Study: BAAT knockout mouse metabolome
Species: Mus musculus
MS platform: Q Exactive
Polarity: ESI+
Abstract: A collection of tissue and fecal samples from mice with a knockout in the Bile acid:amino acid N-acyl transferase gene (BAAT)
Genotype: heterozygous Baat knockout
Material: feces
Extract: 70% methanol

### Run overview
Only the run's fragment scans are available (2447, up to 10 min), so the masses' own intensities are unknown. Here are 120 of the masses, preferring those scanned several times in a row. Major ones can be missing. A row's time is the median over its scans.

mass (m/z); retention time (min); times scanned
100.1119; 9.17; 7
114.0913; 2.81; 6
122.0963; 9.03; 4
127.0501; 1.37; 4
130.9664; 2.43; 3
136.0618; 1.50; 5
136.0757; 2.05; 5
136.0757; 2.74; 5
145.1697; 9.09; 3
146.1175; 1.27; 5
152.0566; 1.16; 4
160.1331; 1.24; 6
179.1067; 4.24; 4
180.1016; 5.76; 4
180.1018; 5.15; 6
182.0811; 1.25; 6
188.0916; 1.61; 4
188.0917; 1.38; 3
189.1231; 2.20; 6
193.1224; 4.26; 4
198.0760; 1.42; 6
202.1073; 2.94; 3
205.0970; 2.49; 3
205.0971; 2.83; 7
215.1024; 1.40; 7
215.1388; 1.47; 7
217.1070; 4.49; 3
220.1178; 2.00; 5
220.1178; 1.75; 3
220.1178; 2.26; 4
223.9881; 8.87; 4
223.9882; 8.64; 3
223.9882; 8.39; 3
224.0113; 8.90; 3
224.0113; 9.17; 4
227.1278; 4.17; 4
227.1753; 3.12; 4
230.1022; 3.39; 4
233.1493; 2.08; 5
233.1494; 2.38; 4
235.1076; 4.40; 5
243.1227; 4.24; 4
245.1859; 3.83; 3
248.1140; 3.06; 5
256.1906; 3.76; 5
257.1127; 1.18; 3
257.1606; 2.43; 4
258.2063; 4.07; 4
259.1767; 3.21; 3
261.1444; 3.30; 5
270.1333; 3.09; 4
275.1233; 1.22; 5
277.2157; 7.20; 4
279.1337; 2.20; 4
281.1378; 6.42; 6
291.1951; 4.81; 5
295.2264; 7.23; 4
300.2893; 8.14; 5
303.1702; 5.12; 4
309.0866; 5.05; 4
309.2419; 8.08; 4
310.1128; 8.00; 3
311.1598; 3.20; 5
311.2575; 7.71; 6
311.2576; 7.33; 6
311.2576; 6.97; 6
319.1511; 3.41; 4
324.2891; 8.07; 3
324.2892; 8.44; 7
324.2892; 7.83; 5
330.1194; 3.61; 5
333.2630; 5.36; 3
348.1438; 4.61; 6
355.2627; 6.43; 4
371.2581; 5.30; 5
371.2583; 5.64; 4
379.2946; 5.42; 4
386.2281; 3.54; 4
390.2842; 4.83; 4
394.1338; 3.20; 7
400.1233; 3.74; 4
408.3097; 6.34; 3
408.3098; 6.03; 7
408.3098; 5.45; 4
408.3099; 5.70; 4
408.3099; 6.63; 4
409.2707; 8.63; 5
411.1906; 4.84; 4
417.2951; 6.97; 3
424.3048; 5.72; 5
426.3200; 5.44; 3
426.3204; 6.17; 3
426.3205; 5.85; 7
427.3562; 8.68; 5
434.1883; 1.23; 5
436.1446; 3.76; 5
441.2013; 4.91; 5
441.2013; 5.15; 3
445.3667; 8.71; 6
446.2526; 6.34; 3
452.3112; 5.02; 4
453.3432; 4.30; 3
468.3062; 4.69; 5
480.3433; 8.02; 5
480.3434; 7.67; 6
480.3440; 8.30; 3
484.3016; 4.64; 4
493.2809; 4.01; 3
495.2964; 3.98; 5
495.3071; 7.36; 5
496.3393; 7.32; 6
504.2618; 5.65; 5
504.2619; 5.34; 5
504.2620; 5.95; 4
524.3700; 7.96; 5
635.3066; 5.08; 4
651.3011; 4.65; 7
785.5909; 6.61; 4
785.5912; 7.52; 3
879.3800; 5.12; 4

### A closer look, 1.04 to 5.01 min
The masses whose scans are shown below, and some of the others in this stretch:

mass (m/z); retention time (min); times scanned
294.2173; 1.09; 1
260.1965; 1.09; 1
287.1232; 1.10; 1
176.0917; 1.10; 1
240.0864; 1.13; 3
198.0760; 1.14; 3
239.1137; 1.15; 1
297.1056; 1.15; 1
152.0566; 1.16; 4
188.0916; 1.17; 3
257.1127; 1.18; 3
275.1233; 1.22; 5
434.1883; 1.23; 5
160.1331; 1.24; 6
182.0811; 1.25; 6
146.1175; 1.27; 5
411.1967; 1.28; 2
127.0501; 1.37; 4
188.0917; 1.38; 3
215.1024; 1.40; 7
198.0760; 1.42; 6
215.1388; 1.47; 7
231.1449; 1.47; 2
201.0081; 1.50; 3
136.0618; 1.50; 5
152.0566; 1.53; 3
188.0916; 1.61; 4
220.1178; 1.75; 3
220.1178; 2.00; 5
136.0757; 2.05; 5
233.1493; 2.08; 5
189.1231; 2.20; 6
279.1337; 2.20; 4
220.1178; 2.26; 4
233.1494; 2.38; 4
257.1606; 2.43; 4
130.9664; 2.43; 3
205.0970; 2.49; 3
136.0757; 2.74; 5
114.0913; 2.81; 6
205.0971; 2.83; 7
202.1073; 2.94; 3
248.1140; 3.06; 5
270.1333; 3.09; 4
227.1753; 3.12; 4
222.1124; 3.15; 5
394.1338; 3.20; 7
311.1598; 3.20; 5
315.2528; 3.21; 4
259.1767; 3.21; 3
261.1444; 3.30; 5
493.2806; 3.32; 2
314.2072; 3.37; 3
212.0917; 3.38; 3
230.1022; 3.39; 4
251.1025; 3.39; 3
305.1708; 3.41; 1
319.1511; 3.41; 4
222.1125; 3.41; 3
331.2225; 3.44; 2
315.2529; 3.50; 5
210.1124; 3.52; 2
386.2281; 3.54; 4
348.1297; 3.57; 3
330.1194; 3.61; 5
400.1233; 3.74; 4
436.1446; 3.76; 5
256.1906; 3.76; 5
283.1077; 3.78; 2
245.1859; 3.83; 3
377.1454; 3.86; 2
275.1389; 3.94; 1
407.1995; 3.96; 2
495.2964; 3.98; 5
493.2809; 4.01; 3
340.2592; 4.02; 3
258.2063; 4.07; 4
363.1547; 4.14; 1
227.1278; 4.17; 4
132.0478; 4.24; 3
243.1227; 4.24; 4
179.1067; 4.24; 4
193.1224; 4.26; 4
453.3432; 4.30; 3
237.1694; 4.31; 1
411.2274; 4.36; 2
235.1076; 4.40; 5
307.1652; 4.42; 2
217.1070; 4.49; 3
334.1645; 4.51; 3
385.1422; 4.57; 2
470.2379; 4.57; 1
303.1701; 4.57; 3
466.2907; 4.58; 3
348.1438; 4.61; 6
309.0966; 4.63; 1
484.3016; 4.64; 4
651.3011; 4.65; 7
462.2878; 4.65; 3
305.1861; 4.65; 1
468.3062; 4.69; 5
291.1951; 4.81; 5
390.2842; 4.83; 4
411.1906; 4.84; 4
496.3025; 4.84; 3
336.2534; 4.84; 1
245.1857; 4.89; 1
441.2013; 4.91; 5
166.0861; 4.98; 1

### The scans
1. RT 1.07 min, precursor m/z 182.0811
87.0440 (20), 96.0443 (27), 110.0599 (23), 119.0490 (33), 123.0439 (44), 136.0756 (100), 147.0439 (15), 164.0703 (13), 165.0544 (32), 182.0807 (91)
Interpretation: Level 3: C9H11NO3 | [M+H]+ | Tyrosine or isomer | c1cc(O)ccc1CC(N)C(=O)O.
Peak formulas, by exact mass: 119.0490 = C8H7O+ loss of CH5NO2; 123.0439 = C7H7O2+ loss of C2H5NO; 136.0756 = C8H10NO+ loss of CH2O2; 147.0439 = C9H7O2+ loss of H2O + NH3; 165.0544 = C9H9O3+ loss of NH3; 182.0807 = C9H12NO3+ precursor

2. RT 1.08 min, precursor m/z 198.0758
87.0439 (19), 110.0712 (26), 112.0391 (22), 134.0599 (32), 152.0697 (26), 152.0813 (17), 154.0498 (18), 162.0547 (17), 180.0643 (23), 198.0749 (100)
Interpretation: The ion is C9H12NO4+. Confidence 0.97.
Peak formulas, by exact mass: 87.0439 = C4H7O2+; 112.0391 = C5H6NO2+ loss of C4H6O2; 134.0599 = C8H8NO+ loss of CH2O2 + H2O; 152.0697 = C8H10NO2+ loss of CH2O2; 154.0498 = C7H8NO3+ loss of C2H4O; 162.0547 = C9H8NO2+ loss of 2 H2O; 180.0643 = C9H10NO3+ loss of H2O; 198.0749 = C9H12NO4+ precursor

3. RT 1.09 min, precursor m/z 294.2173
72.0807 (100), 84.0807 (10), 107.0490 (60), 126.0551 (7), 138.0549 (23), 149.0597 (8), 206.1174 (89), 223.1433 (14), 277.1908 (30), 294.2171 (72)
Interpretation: The ion is C16H28N3O2+. Confidence 0.99.
Peak formulas, by exact mass: 72.0807 = C4H10N+; 84.0807 = C5H10N+; 107.0490 = C7H7O+; 126.0551 = C6H8NO2+; 138.0549 = C7H8NO2+; 149.0597 = C9H9O2+; 206.1174 = C12H16NO2+ loss of C4H12N2; 223.1433 = C12H19N2O2+ loss of C4H9N; 277.1908 = C16H25N2O2+ loss of NH3; 294.2171 = C16H28N3O2+ precursor

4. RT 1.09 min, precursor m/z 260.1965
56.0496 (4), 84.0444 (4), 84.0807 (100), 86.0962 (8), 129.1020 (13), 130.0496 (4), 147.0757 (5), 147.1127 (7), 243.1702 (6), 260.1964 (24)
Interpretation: The ion is C12H26N3O3+. Confidence 1.00.
Peak formulas, by exact mass: 56.0496 = C3H6N+; 84.0807 = C5H10N+; 86.0962 = C5H12N+; 129.1020 = C6H13N2O+; 130.0496 = C5H8NO3+; 147.0757 = C5H11N2O3+; 147.1127 = C6H15N2O2+; 243.1702 = C12H23N2O3+ loss of NH3; 260.1964 = C12H26N3O3+ precursor

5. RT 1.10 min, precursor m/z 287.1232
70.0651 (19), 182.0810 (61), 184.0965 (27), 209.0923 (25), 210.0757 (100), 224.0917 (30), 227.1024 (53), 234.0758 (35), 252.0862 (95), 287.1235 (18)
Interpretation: The ion is C12H19N2O6+. Confidence 0.98.
Peak formulas, by exact mass: 70.0651 = C4H8N+; 182.0810 = C9H12NO3+; 184.0965 = C9H14NO3+; 209.0923 = C10H13N2O3+ loss of C2H6O3; 210.0757 = C10H12NO4+ loss of C2H7NO2; 224.0917 = C11H14NO4+ loss of CH5NO2; 227.1024 = C10H15N2O4+ loss of C2H4O2; 234.0758 = C12H12NO4+ loss of 2 H2O + NH3; 252.0862 = C12H14NO5+ loss of H2O + NH3; 287.1235 = C12H19N2O6+ precursor

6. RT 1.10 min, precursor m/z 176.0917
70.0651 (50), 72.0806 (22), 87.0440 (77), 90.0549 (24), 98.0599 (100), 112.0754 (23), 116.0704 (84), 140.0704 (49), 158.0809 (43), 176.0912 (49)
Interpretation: Likely formula C7H13NO4 ([M+H]+, ion C7H14NO4+). Confidence 0.97.
Structure candidates for C7H13NO4 [M+H]+, most likely first: Spermidic acid, O=C(O)CCCNCCC(=O)O (48%); none of these (52%)
Peak formulas, by exact mass: 70.0651 = C4H8N+; 72.0806 = C4H10N+; 87.0440 = C4H7O2+ loss of C3H7NO2; 90.0549 = C3H8NO2+ loss of C4H6O2; 98.0599 = C5H8NO+ loss of C2H6O3; 112.0754 = C6H10NO+ loss of CH2O2 + H2O; 116.0704 = C5H10NO2+ loss of C2H4O2; 140.0704 = C7H10NO2+ loss of 2 H2O; 158.0809 = C7H12NO3+ loss of H2O; 176.0912 = C7H14NO4+ precursor

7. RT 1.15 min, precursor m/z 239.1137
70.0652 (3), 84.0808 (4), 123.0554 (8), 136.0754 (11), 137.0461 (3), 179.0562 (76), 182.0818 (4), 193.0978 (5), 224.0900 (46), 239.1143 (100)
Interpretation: Likely formula C10H14N4O3 ([M+H]+, ion C10H15N4O3+). Confidence 0.78.
Structure candidates for C10H14N4O3 [M+H]+, most likely first: CC1=Nc2c([nH]c(=O)[nH]c2=O)N(CCO)C1C (10%); none of these (90%)
Peak formulas, by exact mass: 84.0808 = C5H10N+; 123.0554 = C6H7N2O+; 136.0754 = C8H10NO+; 137.0461 = C5H5N4O+; 179.0562 = C7H7N4O2+ loss of C3H8O; 182.0818 = C9H12NO3+ loss of CH3N3; 224.0900 = C9H12N4O3+•; 239.1143 = C10H15N4O3+ precursor

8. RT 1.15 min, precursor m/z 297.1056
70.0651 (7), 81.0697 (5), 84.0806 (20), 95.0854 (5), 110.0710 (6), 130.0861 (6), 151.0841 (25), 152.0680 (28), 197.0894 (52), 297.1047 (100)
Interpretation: Likely formula C11H18N2O6 ([M+Na]+, ion C11H18N2NaO6+). Confidence 0.92.
Peak formulas, by exact mass: 70.0651 = C4H8N+; 81.0697 = C6H9+; 84.0806 = C5H10N+; 95.0854 = C7H11+; 130.0861 = C6H12NO2+; 151.0841 = C6H12N2NaO+; 152.0680 = C6H11NNaO2+; 197.0894 = C7H14N2NaO3+; 297.1047 = C11H18N2NaO6+ precursor

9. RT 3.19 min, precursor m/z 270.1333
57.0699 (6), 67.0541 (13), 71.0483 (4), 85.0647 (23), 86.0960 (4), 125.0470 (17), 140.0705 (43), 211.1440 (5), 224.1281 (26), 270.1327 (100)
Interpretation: Likely formula C13H19NO5 ([M+H]+, ion C13H20NO5+). Confidence 0.93.
Peak formulas, by exact mass: 57.0699 = C4H9+; 67.0541 = C5H7+; 71.0483 = C4H7O+; 85.0647 = C5H9O+; 86.0960 = C5H12N+; 125.0470 = C6H7NO2+•; 140.0705 = C7H10NO2+; 224.1281 = C12H18NO3+ loss of CH2O2; 270.1327 = C13H20NO5+ precursor

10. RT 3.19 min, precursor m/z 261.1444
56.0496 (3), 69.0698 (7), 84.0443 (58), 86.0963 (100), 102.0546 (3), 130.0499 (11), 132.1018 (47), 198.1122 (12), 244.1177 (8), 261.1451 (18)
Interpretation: Putatively gamma-Glutamylleucine (C11H20N2O5, [M+H]+): CC(C)CC(NC(=O)CCC(N)C(=O)O)C(=O)O Stereochemistry is not determined.
Peak formulas, by exact mass: 56.0496 = C3H6N+; 84.0443 = C4H6NO+; 86.0963 = C5H12N+; 102.0546 = C4H8NO2+; 130.0499 = C5H8NO3+; 132.1018 = C6H14NO2+; 198.1122 = C10H16NO3+ loss of CH5NO2; 244.1177 = C11H18NO5+ loss of NH3; 261.1451 = C11H21N2O5+ precursor

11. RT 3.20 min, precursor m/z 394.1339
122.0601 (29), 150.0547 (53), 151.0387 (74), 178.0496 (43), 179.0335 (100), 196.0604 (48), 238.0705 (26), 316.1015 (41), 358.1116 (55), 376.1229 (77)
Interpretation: The ion is C15H24NO11+. Confidence 1.00.
Peak formulas, by exact mass: 122.0601 = C7H8NO+; 150.0547 = C8H8NO2+; 151.0387 = C8H7O3+; 178.0496 = C9H8NO3+; 179.0335 = C9H7O4+; 196.0604 = C9H10NO4+; 316.1015 = C13H18NO8+ loss of C2H6O3; 358.1116 = C15H20NO9+ loss of 2 H2O; 376.1229 = C15H22NO10+ loss of H2O

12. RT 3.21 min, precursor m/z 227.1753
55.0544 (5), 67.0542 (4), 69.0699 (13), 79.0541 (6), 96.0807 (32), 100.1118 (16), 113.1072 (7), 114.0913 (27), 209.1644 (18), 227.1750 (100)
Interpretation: The ion is C12H23N2O2+. Confidence 0.99.
Peak formulas, by exact mass: 55.0544 = C4H7+; 67.0542 = C5H7+; 69.0699 = C5H9+; 79.0541 = C6H7+; 96.0807 = C6H10N+; 100.1118 = C6H14N+; 113.1072 = C6H13N2+; 114.0913 = C6H12NO+; 209.1644 = C12H21N2O+ loss of H2O; 227.1750 = C12H23N2O2+ precursor

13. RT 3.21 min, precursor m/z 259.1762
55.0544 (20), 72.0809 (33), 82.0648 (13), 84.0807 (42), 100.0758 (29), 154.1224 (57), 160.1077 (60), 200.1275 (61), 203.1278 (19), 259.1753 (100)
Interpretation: Likely formula C11H22N4O3 ([M+H]+, ion C11H23N4O3+). Confidence 0.96.
Structure candidates for C11H22N4O3 [M+H]+, most likely first: CC(C)C(NC(=O)CCCCNC(=N)N)C(=O)O (in silico) (18%); 5-[5-(diaminomethylideneamino)pentanoylamino]pentanoic acid, NC(N)=NCCCCC(=O)NCCCCC(=O)O (4%); none of these (78%)
Peak formulas, by exact mass: 55.0544 = C4H7+; 72.0809 = C4H10N+; 82.0648 = C5H8N+; 84.0807 = C5H10N+; 100.0758 = C5H10NO+; 154.1224 = C9H16NO+; 160.1077 = C6H14N3O2+ loss of C5H9NO; 200.1275 = C10H18NO3+ loss of CH5N3; 259.1753 = C11H23N4O3+ precursor

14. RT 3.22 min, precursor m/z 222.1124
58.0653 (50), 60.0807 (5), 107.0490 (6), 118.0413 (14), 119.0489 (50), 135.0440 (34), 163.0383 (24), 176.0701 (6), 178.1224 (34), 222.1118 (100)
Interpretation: The ion is C12H16NO3+. Confidence 1.00.
Peak formulas, by exact mass: 58.0653 = C3H8N+; 60.0807 = C3H10N+; 107.0490 = C7H7O+; 118.0413 = C8H6O+•; 119.0489 = C8H7O+; 135.0440 = C8H7O2+ loss of C4H9NO; 163.0383 = C9H7O3+ loss of C3H9N; 176.0701 = C10H10NO2+ loss of C2H6O; 178.1224 = C11H16NO+ loss of CO2; 222.1118 = C12H16NO3+ precursor

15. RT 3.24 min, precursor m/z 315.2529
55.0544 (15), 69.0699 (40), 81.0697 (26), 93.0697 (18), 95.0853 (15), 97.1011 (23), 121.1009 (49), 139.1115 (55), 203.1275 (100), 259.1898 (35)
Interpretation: Dibutyl sebacate, C18H34O4, [M+H]+, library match (level 2). SMILES C(=O)(CCCCCCCCC(=O)OCCCC)OCCCC.
Peak formulas, by exact mass: 55.0544 = C4H7+; 69.0699 = C5H9+; 81.0697 = C6H9+; 93.0697 = C7H9+; 95.0853 = C7H11+; 97.1011 = C7H13+; 121.1009 = C9H13+; 139.1115 = C9H15O+; 203.1275 = C10H19O4+; 259.1898 = C14H27O4+ loss of C4H8

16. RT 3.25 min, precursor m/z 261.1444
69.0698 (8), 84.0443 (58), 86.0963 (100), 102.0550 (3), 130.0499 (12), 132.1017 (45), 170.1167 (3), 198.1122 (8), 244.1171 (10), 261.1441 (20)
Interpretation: Putatively gamma-Glutamylleucine (C11H20N2O5, [M+H]+): CC(C)CC(NC(=O)CCC(N)C(=O)O)C(=O)O A positional isomer or stereoisomer could give the same spectrum.
Peak formulas, by exact mass: 84.0443 = C4H6NO+; 86.0963 = C5H12N+; 102.0550 = C4H8NO2+; 130.0499 = C5H8NO3+; 132.1017 = C6H14NO2+; 170.1167 = C9H16NO2+ loss of C2H5NO3; 198.1122 = C10H16NO3+ loss of CH5NO2; 244.1171 = C11H18NO5+ loss of NH3; 261.1441 = C11H21N2O5+ precursor

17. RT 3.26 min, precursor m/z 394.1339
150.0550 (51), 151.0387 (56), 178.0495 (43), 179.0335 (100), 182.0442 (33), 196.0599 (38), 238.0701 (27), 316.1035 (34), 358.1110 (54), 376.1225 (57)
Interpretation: The ion is C15H24NO11+. Confidence 1.00.
Peak formulas, by exact mass: 150.0550 = C8H8NO2+; 151.0387 = C8H7O3+; 178.0495 = C9H8NO3+; 179.0335 = C9H7O4+; 182.0442 = C8H8NO4+; 196.0599 = C9H10NO4+; 316.1035 = C13H18NO8+ loss of C2H6O3; 376.1225 = C15H22NO10+ loss of H2O

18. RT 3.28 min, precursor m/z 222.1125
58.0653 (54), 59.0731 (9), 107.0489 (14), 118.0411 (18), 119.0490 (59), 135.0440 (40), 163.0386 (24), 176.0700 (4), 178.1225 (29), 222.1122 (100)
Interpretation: The ion is C12H16NO3+. Confidence 1.00.
Peak formulas, by exact mass: 58.0653 = C3H8N+; 107.0489 = C7H7O+; 118.0411 = C8H6O+•; 119.0490 = C8H7O+; 135.0440 = C8H7O2+ loss of C4H9NO; 163.0386 = C9H7O3+ loss of C3H9N; 176.0700 = C10H10NO2+ loss of C2H6O; 178.1225 = C11H16NO+ loss of CO2; 222.1122 = C12H16NO3+ precursor

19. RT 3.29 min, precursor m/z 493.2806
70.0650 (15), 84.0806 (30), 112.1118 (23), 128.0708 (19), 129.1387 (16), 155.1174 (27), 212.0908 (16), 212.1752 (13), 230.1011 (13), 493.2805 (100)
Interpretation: Likely formula C28H36N4O4 ([M+H]+, ion C28H37N4O4+). Confidence 0.90.
Structure candidates for C28H36N4O4 [M+H]+, most likely first: O=C1C2c3cc(ccc3OC2c2ccc(O)cc2)C2CC(O)=NCCCN1CCCCNCCCN2 (50%); O=C1CC2NCCCNCCCCN(CCCN1)C(=O)C1c3c(cccc32)OC1c1ccc(O)cc1 (15%); O=C1CC2NCCCCNCCCN(CCCN1)C(=O)C1c3cc2ccc3OC1c1ccc(O)cc1 (3%); none of these (32%)
Peak formulas, by exact mass: 70.0650 = C4H8N+; 84.0806 = C5H10N+; 112.1118 = C7H14N+; 128.0708 = C6H10NO2+; 129.1387 = C7H17N2+; 155.1174 = C8H15N2O+; 212.0908 = C10H14NO4+; 212.1752 = C11H22N3O+; 230.1011 = C8H14N4O4+•; 493.2805 = C28H37N4O4+ precursor

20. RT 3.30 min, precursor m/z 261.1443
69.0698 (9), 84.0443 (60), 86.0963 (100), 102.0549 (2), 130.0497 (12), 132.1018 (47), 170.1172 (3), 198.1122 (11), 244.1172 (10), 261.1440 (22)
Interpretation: gamma-Glutamylleucine, C11H20N2O5, [M+H]+, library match (level 2). SMILES C(CC(N)C(=O)O)C(=O)NC(CC(C)C)C(=O)O No standard was run, so an isomer is possible.
Peak formulas, by exact mass: 84.0443 = C4H6NO+; 86.0963 = C5H12N+; 102.0549 = C4H8NO2+; 130.0497 = C5H8NO3+; 132.1018 = C6H14NO2+; 170.1172 = C9H16NO2+ loss of C2H5NO3; 198.1122 = C10H16NO3+ loss of CH5NO2; 244.1172 = C11H18NO5+ loss of NH3; 261.1440 = C11H21N2O5+ precursor

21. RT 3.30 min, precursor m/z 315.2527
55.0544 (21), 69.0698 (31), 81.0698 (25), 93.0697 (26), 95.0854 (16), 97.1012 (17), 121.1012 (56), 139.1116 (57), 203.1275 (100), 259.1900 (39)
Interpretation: Dibutyl sebacate, C18H34O4, [M+H]+, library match (level 2). SMILES CCCCOC(=O)CCCCCCCCC(=O)OCCCC.
Peak formulas, by exact mass: 55.0544 = C4H7+; 69.0698 = C5H9+; 81.0698 = C6H9+; 93.0697 = C7H9+; 95.0854 = C7H11+; 97.1012 = C7H13+; 121.1012 = C9H13+; 139.1116 = C9H15O+; 203.1275 = C10H19O4+; 259.1900 = C14H27O4+ loss of C4H8

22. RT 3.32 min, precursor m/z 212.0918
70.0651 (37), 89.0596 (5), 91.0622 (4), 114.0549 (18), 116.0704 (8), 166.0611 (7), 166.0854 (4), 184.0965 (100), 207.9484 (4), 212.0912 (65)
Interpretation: The ion is C10H14NO4+. Confidence 0.99. Likely class: Carboxylic acids and derivatives.
Peak formulas, by exact mass: 70.0651 = C4H8N+; 89.0596 = C4H9O2+; 114.0549 = C5H8NO2+ loss of C5H6O2; 116.0704 = C5H10NO2+ loss of C5H4O2; 166.0854 = C9H12NO2+ loss of CH2O2; 184.0965 = C9H14NO3+ loss of CO; 212.0912 = C10H14NO4+ precursor

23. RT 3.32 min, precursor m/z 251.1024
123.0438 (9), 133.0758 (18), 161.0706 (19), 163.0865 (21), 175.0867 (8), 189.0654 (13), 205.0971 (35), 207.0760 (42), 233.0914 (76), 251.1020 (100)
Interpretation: The ion is C12H15N2O4+. Confidence 1.00.
Peak formulas, by exact mass: 123.0438 = C7H7O2+; 133.0758 = C8H9N2+; 161.0706 = C9H9N2O+ loss of C3H6O3; 163.0865 = C9H11N2O+ loss of C3H4O3; 175.0867 = C10H11N2O+ loss of C2H4O3; 189.0654 = C10H9N2O2+ loss of C2H6O2; 205.0971 = C11H13N2O2+ loss of CH2O2; 207.0760 = C10H11N2O3+ loss of C2H4O; 233.0914 = C12H13N2O3+ loss of H2O; 251.1020 = C12H15N2O4+ precursor

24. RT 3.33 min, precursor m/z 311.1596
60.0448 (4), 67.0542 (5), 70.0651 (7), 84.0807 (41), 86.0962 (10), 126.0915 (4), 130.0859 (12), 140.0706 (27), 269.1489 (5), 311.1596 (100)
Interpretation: Likely formula C15H22N2O5 ([M+H]+, ion C15H23N2O5+). Confidence 0.86.
Peak formulas, by exact mass: 60.0448 = C2H6NO+; 67.0542 = C5H7+; 70.0651 = C4H8N+; 84.0807 = C5H10N+; 86.0962 = C5H12N+; 126.0915 = C7H12NO+; 130.0859 = C6H12NO2+; 140.0706 = C7H10NO2+; 269.1489 = C13H21N2O4+ loss of C2H2O; 311.1596 = C15H23N2O5+ precursor

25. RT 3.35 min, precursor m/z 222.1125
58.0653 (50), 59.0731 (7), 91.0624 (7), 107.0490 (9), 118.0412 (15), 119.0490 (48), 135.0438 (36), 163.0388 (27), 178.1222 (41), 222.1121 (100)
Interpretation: The ion is C12H16NO3+. Confidence 1.00.
Peak formulas, by exact mass: 58.0653 = C3H8N+; 107.0490 = C7H7O+; 118.0412 = C8H6O+•; 119.0490 = C8H7O+; 135.0438 = C8H7O2+ loss of C4H9NO; 163.0388 = C9H7O3+ loss of C3H9N; 178.1222 = C11H16NO+ loss of CO2; 222.1121 = C12H16NO3+ precursor

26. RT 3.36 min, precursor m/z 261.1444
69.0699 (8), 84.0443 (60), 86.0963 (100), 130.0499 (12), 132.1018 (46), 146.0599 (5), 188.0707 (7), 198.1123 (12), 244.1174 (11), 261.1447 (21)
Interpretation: C11H20N2O5, seen as [M+H]+. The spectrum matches gamma-Glutamylleucine, CC(C)CC(NC(=O)CCC(N)C(=O)O)C(=O)O (MSI level 2). Stereochemistry is not determined.
Peak formulas, by exact mass: 84.0443 = C4H6NO+; 86.0963 = C5H12N+; 130.0499 = C5H8NO3+; 132.1018 = C6H14NO2+; 198.1123 = C10H16NO3+ loss of CH5NO2; 244.1174 = C11H18NO5+ loss of NH3; 261.1447 = C11H21N2O5+ precursor

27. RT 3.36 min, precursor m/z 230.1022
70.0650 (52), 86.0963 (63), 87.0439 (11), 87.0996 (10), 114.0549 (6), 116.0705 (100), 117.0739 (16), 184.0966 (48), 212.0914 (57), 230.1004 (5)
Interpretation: Likely formula C10H15NO5 ([M+H]+, ion C10H16NO5+). Confidence 0.99.
Structure candidates for C10H15NO5 [M+H]+, most likely first: 1-(4-carboxybutanoyl)pyrrolidine-2-carboxylic acid, O=C(O)CCCC(=O)N1CCCC1C(=O)O (16%); CC(CC(=O)O)C(=O)N1CCCC1C(=O)O (16%); 1-[(3R)-3-carboxybutanoyl]pyrrolidine-2-carboxylic acid, CC(CC(=O)N1CCCC1C(=O)O)C(=O)O (16%); none of these (52%)
Peak formulas, by exact mass: 70.0650 = C4H8N+; 86.0963 = C5H12N+; 87.0439 = C4H7O2+; 114.0549 = C5H8NO2+; 116.0705 = C5H10NO2+; 184.0966 = C9H14NO3+ loss of CH2O2; 212.0914 = C10H14NO4+ loss of H2O; 230.1004 = C10H16NO5+ precursor

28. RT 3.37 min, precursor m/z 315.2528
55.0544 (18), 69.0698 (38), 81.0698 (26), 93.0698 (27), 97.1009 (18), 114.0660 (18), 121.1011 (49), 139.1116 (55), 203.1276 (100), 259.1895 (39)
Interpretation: [M+H]+ of Dibutyl sebacate (C18H34O4); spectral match. CCCCOC(=O)CCCCCCCCC(=O)OCCCC.
Peak formulas, by exact mass: 55.0544 = C4H7+; 69.0698 = C5H9+; 81.0698 = C6H9+; 93.0698 = C7H9+; 97.1009 = C7H13+; 121.1011 = C9H13+; 139.1116 = C9H15O+; 203.1276 = C10H19O4+; 259.1895 = C14H27O4+ loss of C4H8

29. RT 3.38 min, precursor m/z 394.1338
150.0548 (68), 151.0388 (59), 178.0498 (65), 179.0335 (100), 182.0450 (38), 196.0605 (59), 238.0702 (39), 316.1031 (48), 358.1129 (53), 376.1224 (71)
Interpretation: The ion is C15H24NO11+. Confidence 1.00.
Peak formulas, by exact mass: 150.0548 = C8H8NO2+; 151.0388 = C8H7O3+; 178.0498 = C9H8NO3+; 179.0335 = C9H7O4+; 182.0450 = C8H8NO4+; 196.0605 = C9H10NO4+; 316.1031 = C13H18NO8+ loss of C2H6O3; 358.1129 = C15H20NO9+ loss of 2 H2O; 376.1224 = C15H22NO10+ loss of H2O

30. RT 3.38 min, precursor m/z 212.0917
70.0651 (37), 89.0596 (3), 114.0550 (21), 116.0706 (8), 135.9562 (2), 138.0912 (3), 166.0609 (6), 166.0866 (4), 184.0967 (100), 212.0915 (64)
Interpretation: The ion is C10H14NO4+. Confidence 0.99.
Peak formulas, by exact mass: 70.0651 = C4H8N+; 114.0550 = C5H8NO2+ loss of C5H6O2; 116.0706 = C5H10NO2+ loss of C5H4O2; 166.0866 = C9H12NO2+ loss of CH2O2; 184.0967 = C9H14NO3+ loss of CO; 212.0915 = C10H14NO4+ precursor

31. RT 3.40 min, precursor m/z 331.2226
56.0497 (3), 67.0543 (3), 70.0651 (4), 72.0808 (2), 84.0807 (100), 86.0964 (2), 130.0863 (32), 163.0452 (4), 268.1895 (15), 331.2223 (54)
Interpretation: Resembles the [M+H]+ spectrum of Lys-C8:0 (CCCCCCCC(=O)NC(CCCCN)C(=O)O, m/z 273.2173); the precursor differs by +C2H2O2. Ion C16H31N2O5+, neutral C16H30N2O5. The formula is firmer than the structure.
Peak formulas, by exact mass: 67.0543 = C5H7+; 70.0651 = C4H8N+; 72.0808 = C4H10N+; 84.0807 = C5H10N+; 86.0964 = C5H12N+; 130.0863 = C6H12NO2+; 268.1895 = C15H26NO3+ loss of CH5NO2; 331.2223 = C16H31N2O5+ precursor

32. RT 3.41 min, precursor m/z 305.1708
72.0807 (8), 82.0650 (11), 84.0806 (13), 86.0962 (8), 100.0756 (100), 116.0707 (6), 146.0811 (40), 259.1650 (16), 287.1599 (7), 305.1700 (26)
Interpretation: Likely formula C13H24N2O6 ([M+H]+, ion C13H25N2O6+). Confidence 0.99. Likely class: Carboxylic acids and derivatives.
Structure candidates for C13H24N2O6 [M+H]+, most likely first: CCC(C)C(NC(=O)C(NC(C)C(=O)O)C(C)O)C(=O)O (in silico) (5%); CCC(C)C(NC(=O)C(C)NC(C(=O)O)C(C)O)C(=O)O (in silico) (5%); none of these (90%)
Peak formulas, by exact mass: 72.0807 = C4H10N+; 82.0650 = C5H8N+; 84.0806 = C5H10N+; 86.0962 = C5H12N+; 100.0756 = C5H10NO+; 116.0707 = C5H10NO2+; 146.0811 = C6H12NO3+; 259.1650 = C12H23N2O4+ loss of CH2O2; 287.1599 = C13H23N2O5+ loss of H2O; 305.1700 = C13H25N2O6+ precursor

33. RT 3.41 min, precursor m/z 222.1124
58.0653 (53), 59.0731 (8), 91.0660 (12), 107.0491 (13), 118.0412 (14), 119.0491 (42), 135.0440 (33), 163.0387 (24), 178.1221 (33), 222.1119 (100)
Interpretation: The ion is C12H16NO3+. Confidence 1.00.
Peak formulas, by exact mass: 58.0653 = C3H8N+; 107.0491 = C7H7O+; 118.0412 = C8H6O+•; 119.0491 = C8H7O+; 135.0440 = C8H7O2+ loss of C4H9NO; 163.0387 = C9H7O3+ loss of C3H9N; 178.1221 = C11H16NO+ loss of CO2; 222.1119 = C12H16NO3+ precursor

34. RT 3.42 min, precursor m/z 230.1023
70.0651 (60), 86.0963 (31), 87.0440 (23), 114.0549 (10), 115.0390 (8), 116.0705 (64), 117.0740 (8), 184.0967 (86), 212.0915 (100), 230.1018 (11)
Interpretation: Likely formula C10H15NO5 ([M+H]+, ion C10H16NO5+). Confidence 0.97.
Structure candidates for C10H15NO5 [M+H]+, most likely first: 1-(4-carboxybutanoyl)pyrrolidine-2-carboxylic acid, O=C(O)CCCC(=O)N1CCCC1C(=O)O (16%); CC(CC(=O)O)C(=O)N1CCCC1C(=O)O (16%); 1-[(3R)-3-carboxybutanoyl]pyrrolidine-2-carboxylic acid, CC(CC(=O)N1CCCC1C(=O)O)C(=O)O (16%); none of these (52%)
Peak formulas, by exact mass: 70.0651 = C4H8N+; 86.0963 = C5H12N+; 87.0440 = C4H7O2+; 114.0549 = C5H8NO2+; 115.0390 = C5H7O3+; 116.0705 = C5H10NO2+; 184.0967 = C9H14NO3+ loss of CH2O2; 212.0915 = C10H14NO4+ loss of H2O; 230.1018 = C10H16NO5+ precursor

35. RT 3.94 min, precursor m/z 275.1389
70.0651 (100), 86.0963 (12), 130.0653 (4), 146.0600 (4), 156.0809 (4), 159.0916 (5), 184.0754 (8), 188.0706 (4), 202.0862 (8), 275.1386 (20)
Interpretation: Likely formula C15H18N2O3 ([M+H]+, ion C15H19N2O3+). Confidence 0.88.
Peak formulas, by exact mass: 70.0651 = C4H8N+; 86.0963 = C5H12N+; 159.0916 = C10H11N2+; 184.0754 = C12H10NO+ loss of C3H9NO2; 202.0862 = C12H12NO2+ loss of C3H7NO; 275.1386 = C15H19N2O3+ precursor

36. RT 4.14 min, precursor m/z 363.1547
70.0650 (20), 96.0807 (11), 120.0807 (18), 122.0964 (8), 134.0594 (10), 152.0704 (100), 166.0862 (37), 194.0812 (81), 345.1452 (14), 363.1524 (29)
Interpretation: Likely formula C18H22N2O6 ([M+H]+, ion C18H23N2O6+). Confidence 0.81.
Peak formulas, by exact mass: 70.0650 = C4H8N+; 96.0807 = C6H10N+; 120.0807 = C8H10N+; 122.0964 = C8H12N+; 134.0594 = C8H8NO+; 152.0704 = C8H10NO2+; 166.0862 = C9H12NO2+; 194.0812 = C10H12NO3+; 345.1452 = C18H21N2O5+ loss of H2O; 363.1524 = C18H23N2O6+ precursor

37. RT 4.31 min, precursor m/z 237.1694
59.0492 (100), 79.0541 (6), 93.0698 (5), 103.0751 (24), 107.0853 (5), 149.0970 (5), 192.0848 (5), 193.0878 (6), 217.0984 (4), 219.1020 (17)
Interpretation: Likely formula C11H24O5 ([M+H]+, ion C11H25O5+). Confidence 0.94.
Structure candidates for C11H24O5 [M+H]+, most likely first: COCCOCCCOCCOCCOC (in silico) (8%); COCCOCCOCC(C)OCCOC (in silico) (5%); none of these (87%)
Peak formulas, by exact mass: 59.0492 = C3H7O+; 79.0541 = C6H7+; 93.0698 = C7H9+; 103.0751 = C5H11O2+; 107.0853 = C8H11+

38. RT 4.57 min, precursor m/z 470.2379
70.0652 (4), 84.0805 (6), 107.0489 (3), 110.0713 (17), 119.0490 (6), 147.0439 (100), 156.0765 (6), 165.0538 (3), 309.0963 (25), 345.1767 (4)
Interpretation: Likely formula C23H32O9 ([M+NH4]+, ion C23H36NO9+). Confidence 0.93.
Peak formulas, by exact mass: 119.0490 = C8H7O+; 147.0439 = C9H7O2+; 309.0963 = C15H17O7+

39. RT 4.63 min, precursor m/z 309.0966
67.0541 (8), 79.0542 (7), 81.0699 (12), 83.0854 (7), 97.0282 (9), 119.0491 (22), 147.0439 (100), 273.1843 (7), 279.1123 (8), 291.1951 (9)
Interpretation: The ion is C15H17O7+. Confidence 1.00.
Peak formulas, by exact mass: 67.0541 = C5H7+; 79.0542 = C6H7+; 81.0699 = C6H9+; 83.0854 = C6H11+; 97.0282 = C5H5O2+; 119.0491 = C8H7O+; 147.0439 = C9H7O2+

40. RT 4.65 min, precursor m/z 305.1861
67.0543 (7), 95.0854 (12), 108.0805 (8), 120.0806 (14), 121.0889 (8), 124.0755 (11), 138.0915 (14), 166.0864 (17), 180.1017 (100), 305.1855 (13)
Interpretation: The ion is C17H25N2O3+. Confidence 0.98.
Peak formulas, by exact mass: 67.0543 = C5H7+; 95.0854 = C7H11+; 108.0805 = C7H10N+; 120.0806 = C8H10N+; 124.0755 = C7H10NO+; 138.0915 = C8H12NO+; 166.0864 = C9H12NO2+; 180.1017 = C10H14NO2+; 305.1855 = C17H25N2O3+ precursor

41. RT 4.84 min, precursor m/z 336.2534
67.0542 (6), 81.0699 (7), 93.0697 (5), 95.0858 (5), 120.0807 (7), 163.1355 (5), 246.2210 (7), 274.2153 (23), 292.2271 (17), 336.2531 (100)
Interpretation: The ion is C20H34NO3+. Confidence 0.99.
Peak formulas, by exact mass: 67.0542 = C5H7+; 81.0699 = C6H9+; 93.0697 = C7H9+; 95.0858 = C7H11+; 120.0807 = C8H10N+; 163.1355 = C11H17N+•; 246.2210 = C17H28N+ loss of C3H6O3; 274.2153 = C18H28NO+ loss of C2H6O2; 292.2271 = C18H30NO2+ loss of C2H4O; 336.2531 = C20H34NO3+ precursor

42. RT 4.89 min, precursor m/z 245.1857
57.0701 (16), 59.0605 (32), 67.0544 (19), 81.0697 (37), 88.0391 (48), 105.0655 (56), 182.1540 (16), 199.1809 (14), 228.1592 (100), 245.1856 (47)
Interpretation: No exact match. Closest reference: Asn-C9:0, CCCCCCCCC(=O)NC(CC(N)=O)C(=O)O ([M+H]+ 273.1809), shifted by -27.9949 (-CO). Likely C12H24N2O3, observed as [M+H]+. The formula is firmer than the structure.
Peak formulas, by exact mass: 57.0701 = C4H9+; 59.0605 = C2H7N2+; 67.0544 = C5H7+; 81.0697 = C6H9+; 88.0391 = C3H6NO2+; 105.0655 = C3H9N2O2+; 228.1592 = C12H22NO3+ loss of NH3; 245.1856 = C12H25N2O3+ precursor

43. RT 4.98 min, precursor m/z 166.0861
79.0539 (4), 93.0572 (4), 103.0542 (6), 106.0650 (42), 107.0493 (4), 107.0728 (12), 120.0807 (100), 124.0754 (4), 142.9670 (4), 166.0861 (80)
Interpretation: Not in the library, but it fragments like 4-(Dimethylamino)benzaldehyde (CN(C)c1ccc(C=O)cc1) offset by +15.9949 = +O. Formula C9H11NO2, [M+H]+. The scaffold is a hypothesis.
Peak formulas, by exact mass: 79.0539 = C6H7+ loss of C3H5NO2; 103.0542 = C8H7+ loss of CH5NO2; 106.0650 = C7H8N+ loss of C2H4O2; 107.0493 = C7H7O+ loss of C2H5NO; 107.0728 = C7H9N+•; 120.0807 = C8H10N+ loss of CH2O2; 166.0861 = C9H12NO2+ precursor

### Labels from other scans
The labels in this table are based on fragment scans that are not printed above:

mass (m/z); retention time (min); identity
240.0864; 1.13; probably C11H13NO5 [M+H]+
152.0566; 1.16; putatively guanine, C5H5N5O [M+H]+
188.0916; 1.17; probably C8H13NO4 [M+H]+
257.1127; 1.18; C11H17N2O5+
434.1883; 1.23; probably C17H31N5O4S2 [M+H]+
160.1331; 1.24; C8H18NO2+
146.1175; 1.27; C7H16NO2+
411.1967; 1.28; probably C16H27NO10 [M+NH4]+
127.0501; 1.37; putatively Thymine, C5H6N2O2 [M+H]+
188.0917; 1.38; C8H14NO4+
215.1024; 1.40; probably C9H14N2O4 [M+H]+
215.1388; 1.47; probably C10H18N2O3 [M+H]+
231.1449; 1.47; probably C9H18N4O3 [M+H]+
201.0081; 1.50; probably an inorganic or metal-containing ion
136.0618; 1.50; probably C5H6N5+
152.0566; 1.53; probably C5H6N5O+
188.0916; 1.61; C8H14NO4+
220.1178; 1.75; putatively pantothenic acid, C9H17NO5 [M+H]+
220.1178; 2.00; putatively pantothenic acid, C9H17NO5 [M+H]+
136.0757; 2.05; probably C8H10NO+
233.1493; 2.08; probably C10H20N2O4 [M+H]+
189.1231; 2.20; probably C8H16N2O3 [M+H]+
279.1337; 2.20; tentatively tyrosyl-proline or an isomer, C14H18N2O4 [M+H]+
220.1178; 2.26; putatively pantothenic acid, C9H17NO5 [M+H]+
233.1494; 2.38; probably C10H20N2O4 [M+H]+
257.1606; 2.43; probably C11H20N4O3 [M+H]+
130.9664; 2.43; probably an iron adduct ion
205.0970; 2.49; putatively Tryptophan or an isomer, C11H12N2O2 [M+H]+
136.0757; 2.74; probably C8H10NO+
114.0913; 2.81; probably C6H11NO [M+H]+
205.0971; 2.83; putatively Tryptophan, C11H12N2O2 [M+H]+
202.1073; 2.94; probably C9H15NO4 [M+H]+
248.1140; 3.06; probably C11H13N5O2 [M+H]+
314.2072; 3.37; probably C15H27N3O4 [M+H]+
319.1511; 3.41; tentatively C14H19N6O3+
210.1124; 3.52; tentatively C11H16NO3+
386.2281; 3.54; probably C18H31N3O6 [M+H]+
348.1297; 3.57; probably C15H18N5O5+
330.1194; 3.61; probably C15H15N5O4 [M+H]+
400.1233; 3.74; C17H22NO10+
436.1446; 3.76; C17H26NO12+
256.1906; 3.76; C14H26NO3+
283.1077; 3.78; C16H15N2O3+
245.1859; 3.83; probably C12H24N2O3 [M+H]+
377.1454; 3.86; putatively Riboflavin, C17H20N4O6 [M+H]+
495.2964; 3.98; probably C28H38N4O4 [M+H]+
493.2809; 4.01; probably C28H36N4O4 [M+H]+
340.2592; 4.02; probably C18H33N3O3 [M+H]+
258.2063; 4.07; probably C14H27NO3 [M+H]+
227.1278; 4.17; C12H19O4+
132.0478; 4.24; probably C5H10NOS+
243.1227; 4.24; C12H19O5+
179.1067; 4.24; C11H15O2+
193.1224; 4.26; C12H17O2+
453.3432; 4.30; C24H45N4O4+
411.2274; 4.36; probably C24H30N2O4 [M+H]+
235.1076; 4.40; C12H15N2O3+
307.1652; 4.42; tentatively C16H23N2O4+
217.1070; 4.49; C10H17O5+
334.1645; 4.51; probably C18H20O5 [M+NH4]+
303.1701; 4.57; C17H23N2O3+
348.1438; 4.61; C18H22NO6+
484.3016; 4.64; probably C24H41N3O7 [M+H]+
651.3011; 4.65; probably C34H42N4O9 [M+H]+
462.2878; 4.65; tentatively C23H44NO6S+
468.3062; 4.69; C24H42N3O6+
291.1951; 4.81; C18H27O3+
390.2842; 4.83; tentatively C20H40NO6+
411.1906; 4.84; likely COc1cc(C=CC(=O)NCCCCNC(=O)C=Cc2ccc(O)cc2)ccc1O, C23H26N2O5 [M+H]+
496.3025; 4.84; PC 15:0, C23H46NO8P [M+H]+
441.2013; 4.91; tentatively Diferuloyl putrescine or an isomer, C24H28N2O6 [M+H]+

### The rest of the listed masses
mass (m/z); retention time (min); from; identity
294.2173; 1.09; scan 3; C16H28N3O2+
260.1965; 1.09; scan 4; C12H26N3O3+
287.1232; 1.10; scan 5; C12H19N2O6+
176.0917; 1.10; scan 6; probably C7H13NO4 [M+H]+
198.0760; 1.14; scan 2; C9H12NO4+
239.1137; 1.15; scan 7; probably C10H14N4O3 [M+H]+
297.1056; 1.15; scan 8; probably C11H18N2O6 [M+Na]+
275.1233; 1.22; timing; probably [M+H]+ of the molecule that gives 297.1056 (C11H18N2O6)
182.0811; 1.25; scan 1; tentatively Tyrosine or an isomer, C9H11NO3 [M+H]+
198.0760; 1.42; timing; probably [M+H-NH3]+ of the molecule that gives 215.1024 (C9H14N2O4)
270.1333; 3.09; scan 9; probably C13H19NO5 [M+H]+
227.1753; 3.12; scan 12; C12H23N2O2+
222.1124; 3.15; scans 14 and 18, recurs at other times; C12H16NO3+ (perhaps background, or a peak's tail)
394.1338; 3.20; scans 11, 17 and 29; C15H24NO11+
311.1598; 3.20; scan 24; probably C15H22N2O5 [M+H]+
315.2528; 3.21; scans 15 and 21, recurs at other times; putatively Dibutyl sebacate, C18H34O4 [M+H]+, usually a lab contaminant (perhaps background, or a peak's tail)
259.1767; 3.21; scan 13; probably C11H22N4O3 [M+H]+
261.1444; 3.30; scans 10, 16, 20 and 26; putatively gamma-Glutamylleucine or an isomer, C11H20N2O5 [M+H]+
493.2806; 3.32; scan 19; probably C28H36N4O4 [M+H]+
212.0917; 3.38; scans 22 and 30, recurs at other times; C10H14NO4+ (perhaps background, or a peak's tail)
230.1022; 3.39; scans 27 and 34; probably C10H15NO5 [M+H]+
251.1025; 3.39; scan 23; C12H15N2O4+
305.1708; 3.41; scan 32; probably C13H24N2O6 [M+H]+
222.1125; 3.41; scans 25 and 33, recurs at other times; C12H16NO3+ (perhaps background, or a peak's tail)
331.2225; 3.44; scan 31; probably C16H30N2O5 [M+H]+
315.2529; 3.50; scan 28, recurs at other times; putatively Dibutyl sebacate, C18H34O4 [M+H]+, usually a lab contaminant (perhaps background, or a peak's tail)
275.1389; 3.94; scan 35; probably C15H18N2O3 [M+H]+
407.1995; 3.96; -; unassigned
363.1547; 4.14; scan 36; probably C18H22N2O6 [M+H]+
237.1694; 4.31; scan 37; probably C11H24O5 [M+H]+
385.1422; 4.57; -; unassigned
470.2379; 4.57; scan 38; probably C23H32O9 [M+NH4]+
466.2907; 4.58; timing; probably [M+H-H2O]+ of the molecule that gives 484.3016 (C24H41N3O7)
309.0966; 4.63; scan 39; C15H17O7+
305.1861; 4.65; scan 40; C17H25N2O3+
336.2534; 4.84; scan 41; C20H34NO3+
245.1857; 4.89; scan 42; probably C12H24N2O3 [M+H]+
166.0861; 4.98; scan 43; probably C9H11NO2 [M+H]+

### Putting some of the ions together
- At 1.15 min, 2 masses probably come from one molecule, C11H18N2O6: 297.1056 [M+Na]+ and 275.1233 [M+H]+.
- At 1.40 min, 2 masses probably come from one molecule, C9H14N2O4: 215.1024 [M+H]+ and 198.0760 [M+H-NH3]+.
- At 4.64 min, 2 masses probably come from one molecule, C24H41N3O7: 484.3016 [M+H]+ and 466.2907 [M+H-H2O]+.